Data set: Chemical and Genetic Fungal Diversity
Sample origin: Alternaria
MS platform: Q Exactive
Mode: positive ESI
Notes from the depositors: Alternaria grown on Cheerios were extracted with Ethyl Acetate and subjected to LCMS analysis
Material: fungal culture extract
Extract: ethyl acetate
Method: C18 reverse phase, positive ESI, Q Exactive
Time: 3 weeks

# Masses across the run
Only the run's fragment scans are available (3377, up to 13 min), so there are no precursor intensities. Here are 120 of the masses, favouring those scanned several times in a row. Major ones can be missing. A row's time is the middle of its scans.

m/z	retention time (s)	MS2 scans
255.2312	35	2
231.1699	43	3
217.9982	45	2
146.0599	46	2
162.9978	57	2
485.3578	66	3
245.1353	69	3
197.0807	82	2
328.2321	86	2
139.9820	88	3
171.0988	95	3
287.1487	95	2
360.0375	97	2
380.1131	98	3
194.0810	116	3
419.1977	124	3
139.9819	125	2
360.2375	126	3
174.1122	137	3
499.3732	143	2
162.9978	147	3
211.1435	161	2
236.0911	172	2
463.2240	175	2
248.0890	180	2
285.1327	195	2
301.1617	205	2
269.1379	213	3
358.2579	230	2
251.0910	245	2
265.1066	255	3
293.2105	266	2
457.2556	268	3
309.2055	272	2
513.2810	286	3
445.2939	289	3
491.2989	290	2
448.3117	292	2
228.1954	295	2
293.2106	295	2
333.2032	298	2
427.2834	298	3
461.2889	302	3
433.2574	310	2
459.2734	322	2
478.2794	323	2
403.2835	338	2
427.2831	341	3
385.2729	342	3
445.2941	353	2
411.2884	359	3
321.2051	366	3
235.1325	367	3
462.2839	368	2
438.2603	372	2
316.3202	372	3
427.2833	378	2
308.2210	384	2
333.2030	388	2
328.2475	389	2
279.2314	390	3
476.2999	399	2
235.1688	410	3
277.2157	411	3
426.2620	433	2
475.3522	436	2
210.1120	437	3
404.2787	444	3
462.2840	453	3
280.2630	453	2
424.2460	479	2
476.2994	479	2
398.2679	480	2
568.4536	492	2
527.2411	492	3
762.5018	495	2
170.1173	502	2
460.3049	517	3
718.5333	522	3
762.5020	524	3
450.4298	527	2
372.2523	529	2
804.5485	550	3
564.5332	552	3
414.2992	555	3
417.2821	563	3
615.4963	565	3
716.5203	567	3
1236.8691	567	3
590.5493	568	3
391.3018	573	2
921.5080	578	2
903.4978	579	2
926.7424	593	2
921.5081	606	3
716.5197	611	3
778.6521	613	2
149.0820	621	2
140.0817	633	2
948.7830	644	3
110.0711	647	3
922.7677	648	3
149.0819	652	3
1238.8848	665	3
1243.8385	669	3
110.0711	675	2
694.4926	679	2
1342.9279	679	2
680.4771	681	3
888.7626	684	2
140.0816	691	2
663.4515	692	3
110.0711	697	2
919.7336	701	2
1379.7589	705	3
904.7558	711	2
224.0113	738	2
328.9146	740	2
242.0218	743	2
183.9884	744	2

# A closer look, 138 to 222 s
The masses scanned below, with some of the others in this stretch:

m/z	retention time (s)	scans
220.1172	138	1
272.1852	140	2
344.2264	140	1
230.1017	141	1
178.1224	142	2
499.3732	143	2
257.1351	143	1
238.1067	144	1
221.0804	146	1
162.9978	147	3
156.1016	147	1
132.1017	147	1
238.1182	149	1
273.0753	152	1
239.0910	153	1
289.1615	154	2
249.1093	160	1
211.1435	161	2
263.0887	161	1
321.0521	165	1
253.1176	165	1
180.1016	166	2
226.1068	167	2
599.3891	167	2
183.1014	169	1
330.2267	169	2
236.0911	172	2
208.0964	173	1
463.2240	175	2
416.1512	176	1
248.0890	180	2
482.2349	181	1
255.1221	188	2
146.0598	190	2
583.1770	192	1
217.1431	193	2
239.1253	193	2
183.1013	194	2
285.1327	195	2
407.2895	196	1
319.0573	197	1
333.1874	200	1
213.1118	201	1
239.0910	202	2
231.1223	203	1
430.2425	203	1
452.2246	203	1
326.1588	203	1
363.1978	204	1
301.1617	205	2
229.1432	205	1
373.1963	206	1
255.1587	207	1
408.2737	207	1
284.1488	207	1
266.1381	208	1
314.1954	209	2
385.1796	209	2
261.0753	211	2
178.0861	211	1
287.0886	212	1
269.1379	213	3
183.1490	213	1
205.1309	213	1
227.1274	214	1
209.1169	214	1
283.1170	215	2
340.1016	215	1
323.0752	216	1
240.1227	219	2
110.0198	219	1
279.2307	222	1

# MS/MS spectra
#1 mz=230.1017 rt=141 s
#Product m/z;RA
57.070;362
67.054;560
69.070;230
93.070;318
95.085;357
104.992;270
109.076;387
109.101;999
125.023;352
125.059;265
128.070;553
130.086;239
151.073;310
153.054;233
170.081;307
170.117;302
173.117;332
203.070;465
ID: Best ion formula, uncertain: C10H16NO5+. Confidence 0.81.
Peaks:
- 170.081 C8H12NO3+
- 153.054 C8H9O3+
- 130.086 C6H12NO2+
- 128.070 C6H10NO2+
- 125.059 C7H9O2+
- 125.023 C6H5O3+
- 109.101 C8H13+
- 95.085 C7H11+
- 93.070 C7H9+
- 69.070 C5H9+
- 67.054 C5H7+
- 57.070 C4H9+

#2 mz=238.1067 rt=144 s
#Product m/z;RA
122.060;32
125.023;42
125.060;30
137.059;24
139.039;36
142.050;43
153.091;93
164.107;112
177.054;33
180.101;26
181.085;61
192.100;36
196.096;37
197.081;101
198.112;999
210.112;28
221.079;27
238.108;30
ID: Ion formula C12H16NO4+; adduct and structure open. Confidence 0.99.
Peaks:
- 238.108 precursor
- 197.081 C10H13O4+
- 181.085 C10H13O3+
- 164.107 C10H14NO+
- 153.091 C9H13O2+
- 142.050 C6H8NO3+
- 125.023 C6H5O3+

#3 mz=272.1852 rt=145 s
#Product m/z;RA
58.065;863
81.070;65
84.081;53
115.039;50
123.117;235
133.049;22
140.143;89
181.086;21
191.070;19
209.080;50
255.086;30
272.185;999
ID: Ion C14H26NO4+, likely [M+H]+ of C14H25NO4; structure open. Confidence 0.97. Likely class: Fatty Acyls.
Chance of each structure for C14H25NO4 [M+H]+:
- COC(=O)CCC(=O)OC1CC(C)(C)NC(C)(C)C1 0.25
- CC1(C)CC(OC(=O)CCCC(=O)O)CC(C)(C)N1 0.23
- CC(CC(=O)OC1CC(C)(C)NC(C)(C)C1)C(=O)O 0.04
- none of these 0.48
Peaks:
- 272.185 precursor
- 140.143 C9H18N+
- 123.117 C9H15+
- 115.039 C5H7O3+
- 84.081 C5H10N+
- 81.070 C6H9+
- 58.065 C3H8N+

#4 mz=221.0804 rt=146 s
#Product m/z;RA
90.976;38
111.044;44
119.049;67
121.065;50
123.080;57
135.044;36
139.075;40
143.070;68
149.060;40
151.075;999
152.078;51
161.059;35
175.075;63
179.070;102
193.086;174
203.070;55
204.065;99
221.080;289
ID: Ion formula C12H13O4+; adduct and structure open. Confidence 1.00.
Peaks:
- 221.080 precursor
- 203.070 C12H11O3+
- 193.086 C11H13O3+
- 179.070 C10H11O3+
- 175.075 C11H11O2+
- 151.075 C9H11O2+
- 149.060 C9H9O2+
- 139.075 C8H11O2+
- 123.080 C8H11O+
- 121.065 C8H9O+
- 119.049 C8H7O+
- 111.044 C6H7O2+

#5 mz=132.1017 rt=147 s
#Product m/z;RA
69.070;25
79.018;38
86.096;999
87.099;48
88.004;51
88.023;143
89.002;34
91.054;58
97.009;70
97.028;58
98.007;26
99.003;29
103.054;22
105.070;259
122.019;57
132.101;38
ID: Ion C6H14NO2+, likely [M+H]+ of C6H13NO2; structure open. Confidence 0.97. Likely class: Carboxylic acids and derivatives.
Chance of each structure for C6H13NO2 [M+H]+:
- Leucine, CC(C)CC(N)C(=O)O 0.25
- Isoleucine, CCC(C)C(N)C(=O)O 0.08
- Norleucine, CCCCC(N)C(=O)O 0.03
- none of these 0.64
Peaks:
- 132.101 precursor
- 86.096 C5H12N+

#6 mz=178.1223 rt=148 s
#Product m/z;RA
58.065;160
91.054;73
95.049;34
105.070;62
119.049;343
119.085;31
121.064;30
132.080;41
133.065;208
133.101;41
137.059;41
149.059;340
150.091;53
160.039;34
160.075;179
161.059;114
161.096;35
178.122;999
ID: Ion formula C11H16NO+; adduct and structure open. Confidence 0.96.
Chance of each structure for C11H16NO [M]+:
- (2-formylphenyl)methyl-trimethylazanium, C[N+](C)(C)Cc1ccccc1C=O 0.25
- trimethyl(phenacyl)azanium, C[N+](C)(C)CC(=O)c1ccccc1 0.04
- (3-formylphenyl)methyl-trimethylazanium, C[N+](C)(C)Cc1cccc(C=O)c1 0.03
- none of these 0.68
Peaks:
- 178.122 precursor
- 161.096 C11H13O+
- 150.091 C9H12NO+
- 133.101 C10H13+
- 133.065 C9H9O+
- 132.080 C9H10N+
- 121.064 C8H9O+
- 119.085 C9H11+
- 119.049 C8H7O+
- 105.070 C8H9+
- 95.049 C6H7O+
- 91.054 C7H7+
- 58.065 C3H8N+

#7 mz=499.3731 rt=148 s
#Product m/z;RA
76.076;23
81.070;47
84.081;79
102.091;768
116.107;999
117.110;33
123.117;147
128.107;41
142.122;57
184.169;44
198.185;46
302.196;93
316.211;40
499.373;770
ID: Ion C27H51N2O6+, likely [M+H]+ of C27H50N2O6; structure open. Confidence 0.97.
Peaks:
- 499.373 precursor
- 302.196 C15H28NO5+
- 198.185 C12H24NO+
- 184.169 C11H22NO+
- 142.122 C8H16NO+
- 128.107 C7H14NO+
- 123.117 C9H15+
- 116.107 C6H14NO+
- 102.091 C5H12NO+
- 84.081 C5H10N+
- 81.070 C6H9+

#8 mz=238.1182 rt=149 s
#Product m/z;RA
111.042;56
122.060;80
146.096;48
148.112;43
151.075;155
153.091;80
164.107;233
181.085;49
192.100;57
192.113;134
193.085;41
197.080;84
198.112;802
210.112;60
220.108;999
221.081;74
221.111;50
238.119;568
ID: Best ion formula, uncertain: C11H16N3O3+. Confidence 0.51.
Peaks:
- 238.119 precursor
- 220.108 C11H14N3O2+
- 198.112 C10H16NO3+
- 192.113 C10H14N3O+
- 181.085 C10H13O3+
- 164.107 C10H14NO+
- 153.091 C9H13O2+
- 151.075 C9H11O2+
- 148.112 C10H14N+
- 146.096 C10H12N+
- 122.060 C7H8NO+

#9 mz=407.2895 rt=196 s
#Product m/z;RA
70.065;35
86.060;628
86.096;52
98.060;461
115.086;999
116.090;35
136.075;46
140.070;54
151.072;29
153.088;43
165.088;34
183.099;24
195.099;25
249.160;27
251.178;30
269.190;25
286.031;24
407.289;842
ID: Best ion formula, uncertain: C23H39N2O4+. Confidence 0.60.
Peaks:
- 407.289 precursor
- 140.070 C7H10NO2+
- 136.075 C8H10NO+
- 115.086 C5H11N2O+
- 98.060 C5H8NO+
- 86.096 C5H12N+
- 86.060 C4H8NO+

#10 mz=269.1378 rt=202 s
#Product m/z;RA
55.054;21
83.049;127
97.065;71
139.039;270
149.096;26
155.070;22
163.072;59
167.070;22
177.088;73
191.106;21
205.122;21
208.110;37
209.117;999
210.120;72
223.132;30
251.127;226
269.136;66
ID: Ion formula C14H21O5+; adduct and structure open. Confidence 1.00.
Peaks:
- 269.136 precursor
- 251.127 C14H19O4+
- 209.117 C12H17O3+
- 139.039 C7H7O3+
- 97.065 C6H9O+
- 83.049 C5H7O+

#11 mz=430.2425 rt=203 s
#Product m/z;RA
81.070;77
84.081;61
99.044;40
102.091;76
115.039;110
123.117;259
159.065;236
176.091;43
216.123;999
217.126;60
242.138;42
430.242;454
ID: Ion formula C21H36NO8+; adduct and structure open. Confidence 0.99. Likely class: Carboxylic acids and derivatives.
Peaks:
- 430.242 precursor
- 242.138 C12H20NO4+
- 216.123 C10H18NO4+
- 176.091 C7H14NO4+
- 159.065 C7H11O4+
- 123.117 C9H15+
- 115.039 C5H7O3+
- 102.091 C5H12NO+
- 99.044 C5H7O2+
- 84.081 C5H10N+
- 81.070 C6H9+

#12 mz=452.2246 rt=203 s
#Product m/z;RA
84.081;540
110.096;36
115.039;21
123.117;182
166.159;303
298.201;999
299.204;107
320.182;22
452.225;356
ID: Tentatively COC(=O)CCC(=O)OCCN1C(C)(C)CC(OC(=O)CCC(=O)OC)CC1(C)C (C21H35NO8, [M+Na]+). Confidence 0.52.
Chance of each structure for C21H35NO8 [M+Na]+:
- COC(=O)CCC(=O)OCCN1C(C)(C)CC(OC(=O)CCC(=O)OC)CC1(C)C 0.52
- none of these 0.48
Peaks:
- 452.225 precursor
- 298.201 C16H28NO4+
- 166.159 C11H20N+
- 123.117 C9H15+
- 84.081 C5H10N+

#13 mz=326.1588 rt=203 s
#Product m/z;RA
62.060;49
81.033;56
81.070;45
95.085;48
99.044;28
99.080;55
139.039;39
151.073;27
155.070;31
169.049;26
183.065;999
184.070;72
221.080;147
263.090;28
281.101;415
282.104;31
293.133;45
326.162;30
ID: Ion formula C16H24NO6+; adduct and structure open. Confidence 0.98.
Peaks:
- 326.162 precursor
- 281.101 C14H17O6+
- 221.080 C12H13O4+
- 183.065 C9H11O4+
- 99.080 C6H11O+
- 95.085 C7H11+
- 81.070 C6H9+
- 81.033 C5H5O+
- 62.060 C2H8NO+

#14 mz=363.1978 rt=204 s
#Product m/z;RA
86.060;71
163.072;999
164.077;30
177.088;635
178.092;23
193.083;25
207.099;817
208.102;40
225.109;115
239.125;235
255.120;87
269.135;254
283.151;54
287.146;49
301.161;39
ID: Ion C13H27N6O6+, likely [M+H]+ of C13H26N6O6; structure open. Confidence 0.94. Likely class: Organonitrogen compounds.
Chance of each structure for C13H26N6O6 [M+H]+:
- COCN(CO)c1nc(N(CO)COC)nc(N(COC)COC)n1 0.46
- COCN(COC)c1nc(N(CO)CO)nc(N(COC)COC)n1 0.23
- none of these 0.31
Peaks:
- 287.146 C10H19N6O4+
- 283.151 C11H19N6O3+
- 269.135 C10H17N6O3+
- 177.088 C7H9N6+
- 163.072 C6H7N6+
- 86.060 C4H8NO+

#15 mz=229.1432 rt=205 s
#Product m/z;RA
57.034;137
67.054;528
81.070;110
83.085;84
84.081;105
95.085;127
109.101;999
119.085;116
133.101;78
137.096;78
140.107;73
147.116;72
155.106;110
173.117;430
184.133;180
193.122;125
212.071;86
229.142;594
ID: C12H21O4+ fits the precursor's mass; [M+H]+ of C12H20O4. Structure not assigned.
Peaks:
- 229.142 precursor
- 193.122 C12H17O2+
- 173.117 C9H17O3+
- 155.106 C9H15O2+
- 147.116 C11H15+
- 137.096 C9H13O+
- 133.101 C10H13+
- 119.085 C9H11+
- 109.101 C8H13+
- 95.085 C7H11+
- 83.085 C6H11+
- 81.070 C6H9+
- 67.054 C5H7+
- 57.034 C3H5O+

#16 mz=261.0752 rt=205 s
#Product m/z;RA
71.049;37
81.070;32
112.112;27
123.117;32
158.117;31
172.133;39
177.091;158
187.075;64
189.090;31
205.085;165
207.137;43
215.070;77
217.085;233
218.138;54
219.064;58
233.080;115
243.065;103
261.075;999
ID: Ion formula C14H13O5+; adduct and structure open. Confidence 0.99.
Peaks:
- 261.075 precursor
- 243.065 C14H11O4+
- 233.080 C13H13O4+
- 219.064 C12H11O4+
- 217.085 C13H13O3+
- 215.070 C13H11O3+
- 205.085 C12H13O3+
- 189.090 C12H13O2+
- 187.075 C12H11O2+
- 177.091 C11H13O2+
- 81.070 C6H9+
- 71.049 C4H7O+

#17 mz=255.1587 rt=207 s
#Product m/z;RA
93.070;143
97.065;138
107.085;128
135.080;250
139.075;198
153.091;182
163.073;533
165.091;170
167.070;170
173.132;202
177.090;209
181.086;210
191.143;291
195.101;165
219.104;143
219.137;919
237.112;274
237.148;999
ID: Ion C14H23O4+, likely [M+H]+ of C14H22O4; structure open. Confidence 0.97.
Peaks:
- 237.148 C14H21O3+
- 219.137 C14H19O2+
- 195.101 C11H15O3+
- 191.143 C13H19O+
- 181.086 C10H13O3+
- 177.090 C11H13O2+
- 173.132 C13H17+
- 167.070 C9H11O3+
- 165.091 C10H13O2+
- 153.091 C9H13O2+
- 139.075 C8H11O2+
- 135.080 C9H11O+
- 107.085 C8H11+
- 97.065 C6H9O+
- 93.070 C7H9+

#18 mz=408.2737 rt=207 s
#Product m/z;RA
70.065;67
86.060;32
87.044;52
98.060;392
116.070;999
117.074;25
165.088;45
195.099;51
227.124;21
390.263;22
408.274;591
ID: Best ion formula, uncertain: C23H38NO5+. Confidence 0.88.
Peaks:
- 408.274 precursor
- 116.070 C5H10NO2+
- 98.060 C5H8NO+
- 87.044 C4H7O2+
- 70.065 C4H8N+

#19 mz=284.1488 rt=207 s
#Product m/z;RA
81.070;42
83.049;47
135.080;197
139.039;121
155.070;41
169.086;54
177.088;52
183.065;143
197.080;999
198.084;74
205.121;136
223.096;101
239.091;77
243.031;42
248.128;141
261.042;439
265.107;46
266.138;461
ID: Ion formula C14H22NO5+; adduct and structure open. Confidence 0.99.
Peaks:
- 266.138 C14H20NO4+
- 248.128 C14H18NO3+
- 239.091 C12H15O5+
- 223.096 C12H15O4+
- 205.121 C13H17O2+
- 197.080 C10H13O4+
- 183.065 C9H11O4+
- 169.086 C9H13O3+
- 155.070 C8H11O3+
- 139.039 C7H7O3+
- 135.080 C9H11O+
- 83.049 C5H7O+
- 81.070 C6H9+

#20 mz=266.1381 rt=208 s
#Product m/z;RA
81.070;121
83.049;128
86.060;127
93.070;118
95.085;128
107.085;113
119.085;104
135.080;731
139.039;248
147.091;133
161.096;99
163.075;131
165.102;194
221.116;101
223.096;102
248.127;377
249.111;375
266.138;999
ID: Ion formula C14H20NO4+; adduct and structure open. Confidence 1.00.
Peaks:
- 266.138 precursor
- 249.111 C14H17O4+
- 248.127 C14H18NO3+
- 223.096 C12H15O4+
- 221.116 C13H17O3+
- 163.075 C10H11O2+
- 161.096 C11H13O+
- 139.039 C7H7O3+
- 135.080 C9H11O+
- 119.085 C9H11+
- 107.085 C8H11+
- 95.085 C7H11+
- 93.070 C7H9+
- 83.049 C5H7O+
- 81.070 C6H9+

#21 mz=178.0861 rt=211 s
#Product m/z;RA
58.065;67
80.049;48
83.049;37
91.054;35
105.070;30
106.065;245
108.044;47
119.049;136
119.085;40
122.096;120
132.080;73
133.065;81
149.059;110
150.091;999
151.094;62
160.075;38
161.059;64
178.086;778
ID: Ion formula C10H12NO2+; adduct and structure open. Confidence 1.00.
Peaks:
- 178.086 precursor
- 161.059 C10H9O2+
- 150.091 C9H12NO+
- 149.059 C9H9O2+
- 133.065 C9H9O+
- 132.080 C9H10N+
- 122.096 C8H12N+
- 119.085 C9H11+
- 119.049 C8H7O+
- 108.044 C6H6NO+
- 106.065 C7H8N+
- 80.049 C5H6N+
- 58.065 C3H8N+

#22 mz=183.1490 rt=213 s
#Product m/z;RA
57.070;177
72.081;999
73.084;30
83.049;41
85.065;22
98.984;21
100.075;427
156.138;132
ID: Ion formula C10H19N2O+; adduct and structure open. Confidence 1.00.
Peaks:
- 156.138 C9H18NO+
- 100.075 C5H10NO+
- 83.049 C5H7O+
- 72.081 C4H10N+
- 57.070 C4H9+

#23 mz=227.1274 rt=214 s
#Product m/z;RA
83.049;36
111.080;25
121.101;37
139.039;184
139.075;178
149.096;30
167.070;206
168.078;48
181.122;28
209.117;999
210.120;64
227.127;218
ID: Ion formula C12H19O4+; adduct and structure open. Confidence 1.00. Likely class: Pyrans.
Peaks:
- 227.127 precursor
- 209.117 C12H17O3+
- 167.070 C9H11O3+
- 139.075 C8H11O2+
- 139.039 C7H7O3+

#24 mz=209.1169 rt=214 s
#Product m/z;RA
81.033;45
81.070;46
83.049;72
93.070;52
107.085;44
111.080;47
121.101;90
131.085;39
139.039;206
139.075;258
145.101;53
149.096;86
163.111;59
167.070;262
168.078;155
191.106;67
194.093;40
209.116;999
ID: Ion formula C12H17O3+; adduct and structure open. Confidence 1.00. Likely class: Pyrans.
Peaks:
- 209.116 precursor
- 194.093 C11H14O3+•
- 191.106 C12H15O2+
- 168.078 C9H12O3+•
- 167.070 C9H11O3+
- 163.111 C11H15O+
- 149.096 C10H13O+
- 145.101 C11H13+
- 139.075 C8H11O2+
- 139.039 C7H7O3+
- 131.085 C10H11+
- 111.080 C7H11O+
- 107.085 C8H11+
- 93.070 C7H9+
- 83.049 C5H7O+
- 81.070 C6H9+
- 81.033 C5H5O+

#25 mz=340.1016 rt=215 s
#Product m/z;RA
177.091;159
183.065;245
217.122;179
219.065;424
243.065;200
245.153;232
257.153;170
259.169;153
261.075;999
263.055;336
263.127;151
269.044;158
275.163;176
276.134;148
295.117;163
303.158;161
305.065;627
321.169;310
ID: Ion C15H18NO8+, likely [M+NH4]+ of C15H14O8; structure open. Confidence 0.98.
Peaks:
- 305.065 C15H13O7+
- 269.044 C15H9O5+
- 263.055 C13H11O6+
- 261.075 C14H13O5+
- 243.065 C14H11O4+
- 219.065 C12H11O4+
- 183.065 C9H11O4+
- 177.091 C11H13O2+

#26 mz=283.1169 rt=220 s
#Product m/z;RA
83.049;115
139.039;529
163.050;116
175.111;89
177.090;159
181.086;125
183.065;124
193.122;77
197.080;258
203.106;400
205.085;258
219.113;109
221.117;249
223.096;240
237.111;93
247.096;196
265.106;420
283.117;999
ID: Ion C14H19O6+, likely [M+H]+ of C14H18O6; structure open. Confidence 0.96.
Peaks:
- 283.117 precursor
- 265.106 C14H17O5+
- 247.096 C14H15O4+
- 237.111 C13H17O4+
- 223.096 C12H15O4+
- 221.117 C13H17O3+
- 205.085 C12H13O3+
- 203.106 C13H15O2+
- 197.080 C10H13O4+
- 193.122 C12H17O2+
- 183.065 C9H11O4+
- 181.086 C10H13O3+
- 177.090 C11H13O2+
- 175.111 C12H15O+
- 139.039 C7H7O3+
- 83.049 C5H7O+

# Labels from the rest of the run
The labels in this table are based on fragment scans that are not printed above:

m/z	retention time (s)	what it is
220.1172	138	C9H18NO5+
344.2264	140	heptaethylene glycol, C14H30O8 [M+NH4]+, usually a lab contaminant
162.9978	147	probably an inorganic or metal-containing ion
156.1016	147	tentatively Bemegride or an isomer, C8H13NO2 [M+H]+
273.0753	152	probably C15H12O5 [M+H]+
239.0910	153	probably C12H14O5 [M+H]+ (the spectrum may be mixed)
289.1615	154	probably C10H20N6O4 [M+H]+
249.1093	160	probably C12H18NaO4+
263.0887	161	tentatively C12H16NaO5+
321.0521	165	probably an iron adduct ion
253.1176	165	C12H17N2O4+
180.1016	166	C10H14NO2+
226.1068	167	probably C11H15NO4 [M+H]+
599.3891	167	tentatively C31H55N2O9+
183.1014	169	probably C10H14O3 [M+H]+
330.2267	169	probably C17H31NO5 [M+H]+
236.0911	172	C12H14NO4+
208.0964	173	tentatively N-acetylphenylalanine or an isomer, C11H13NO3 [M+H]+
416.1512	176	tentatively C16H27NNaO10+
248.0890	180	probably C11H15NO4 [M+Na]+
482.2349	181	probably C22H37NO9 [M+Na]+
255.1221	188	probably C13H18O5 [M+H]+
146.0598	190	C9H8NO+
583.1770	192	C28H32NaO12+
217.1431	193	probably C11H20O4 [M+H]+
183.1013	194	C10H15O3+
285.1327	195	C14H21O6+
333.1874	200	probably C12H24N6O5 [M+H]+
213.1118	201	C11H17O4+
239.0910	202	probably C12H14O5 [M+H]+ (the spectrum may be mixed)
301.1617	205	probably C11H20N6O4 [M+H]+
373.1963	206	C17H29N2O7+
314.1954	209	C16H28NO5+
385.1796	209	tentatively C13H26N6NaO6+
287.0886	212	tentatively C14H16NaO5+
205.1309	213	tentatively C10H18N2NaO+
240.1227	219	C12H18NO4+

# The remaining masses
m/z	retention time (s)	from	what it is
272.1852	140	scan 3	probably C14H25NO4 [M+H]+
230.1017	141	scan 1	tentatively C10H16NO5+
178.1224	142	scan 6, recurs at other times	C11H16NO+ (perhaps background, or a peak's tail)
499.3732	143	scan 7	probably C27H50N2O6 [M+H]+
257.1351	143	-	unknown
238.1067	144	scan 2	C12H16NO4+
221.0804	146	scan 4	C12H13O4+
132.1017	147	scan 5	probably C6H13NO2 [M+H]+
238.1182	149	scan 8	tentatively C11H16N3O3+
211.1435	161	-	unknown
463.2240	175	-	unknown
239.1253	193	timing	probably [M+Na]+ of the molecule that gives 217.1431 (C11H20O4)
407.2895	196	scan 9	tentatively C23H39N2O4+
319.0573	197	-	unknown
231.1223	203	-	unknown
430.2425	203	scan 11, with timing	probably [M+H]+ of the molecule that gives 452.2246 (C21H35NO8), usually a lab contaminant
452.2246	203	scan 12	tentatively COC(=O)CCC(=O)OCCN1C(C)(C)CC(OC(=O)CCC(=O)OC)CC1(C)C, C21H35NO8 [M+Na]+, usually a lab contaminant
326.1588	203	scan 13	C16H24NO6+
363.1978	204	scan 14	probably C13H26N6O6 [M+H]+
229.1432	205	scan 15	probably C12H20O4 [M+H]+
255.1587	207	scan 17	probably C14H22O4 [M+H]+
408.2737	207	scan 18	tentatively C23H38NO5+
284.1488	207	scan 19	C14H22NO5+
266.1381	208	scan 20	C14H20NO4+
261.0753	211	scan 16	C14H13O5+
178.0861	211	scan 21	C10H12NO2+
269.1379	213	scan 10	C14H21O5+
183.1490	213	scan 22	C10H19N2O+
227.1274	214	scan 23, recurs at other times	C12H19O4+ (perhaps background, or a peak's tail)
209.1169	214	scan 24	C12H17O3+
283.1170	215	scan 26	probably C14H18O6 [M+H]+
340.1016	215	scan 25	probably C15H14O8 [M+NH4]+
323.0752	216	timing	probably [M+H]+ of the molecule that gives 340.1016 (C15H14O8)
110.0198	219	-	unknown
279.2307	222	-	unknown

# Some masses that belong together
- At 193 s, 2 masses probably come from one molecule, C11H20O4: 217.1431 [M+H]+ and 239.1253 [M+Na]+.
- At 203 s, 2 masses probably come from one molecule, tentatively COC(=O)CCC(=O)OCCN1C(C)(C)CC(OC(=O)CCC(=O)OC)CC1(C)C (C21H35NO8), usually a lab contaminant: 452.2246 [M+Na]+ and 430.2425 [M+H]+.
- At 215 s, 2 masses probably come from one molecule, C15H14O8: 340.1016 [M+NH4]+ and 323.0752 [M+H]+.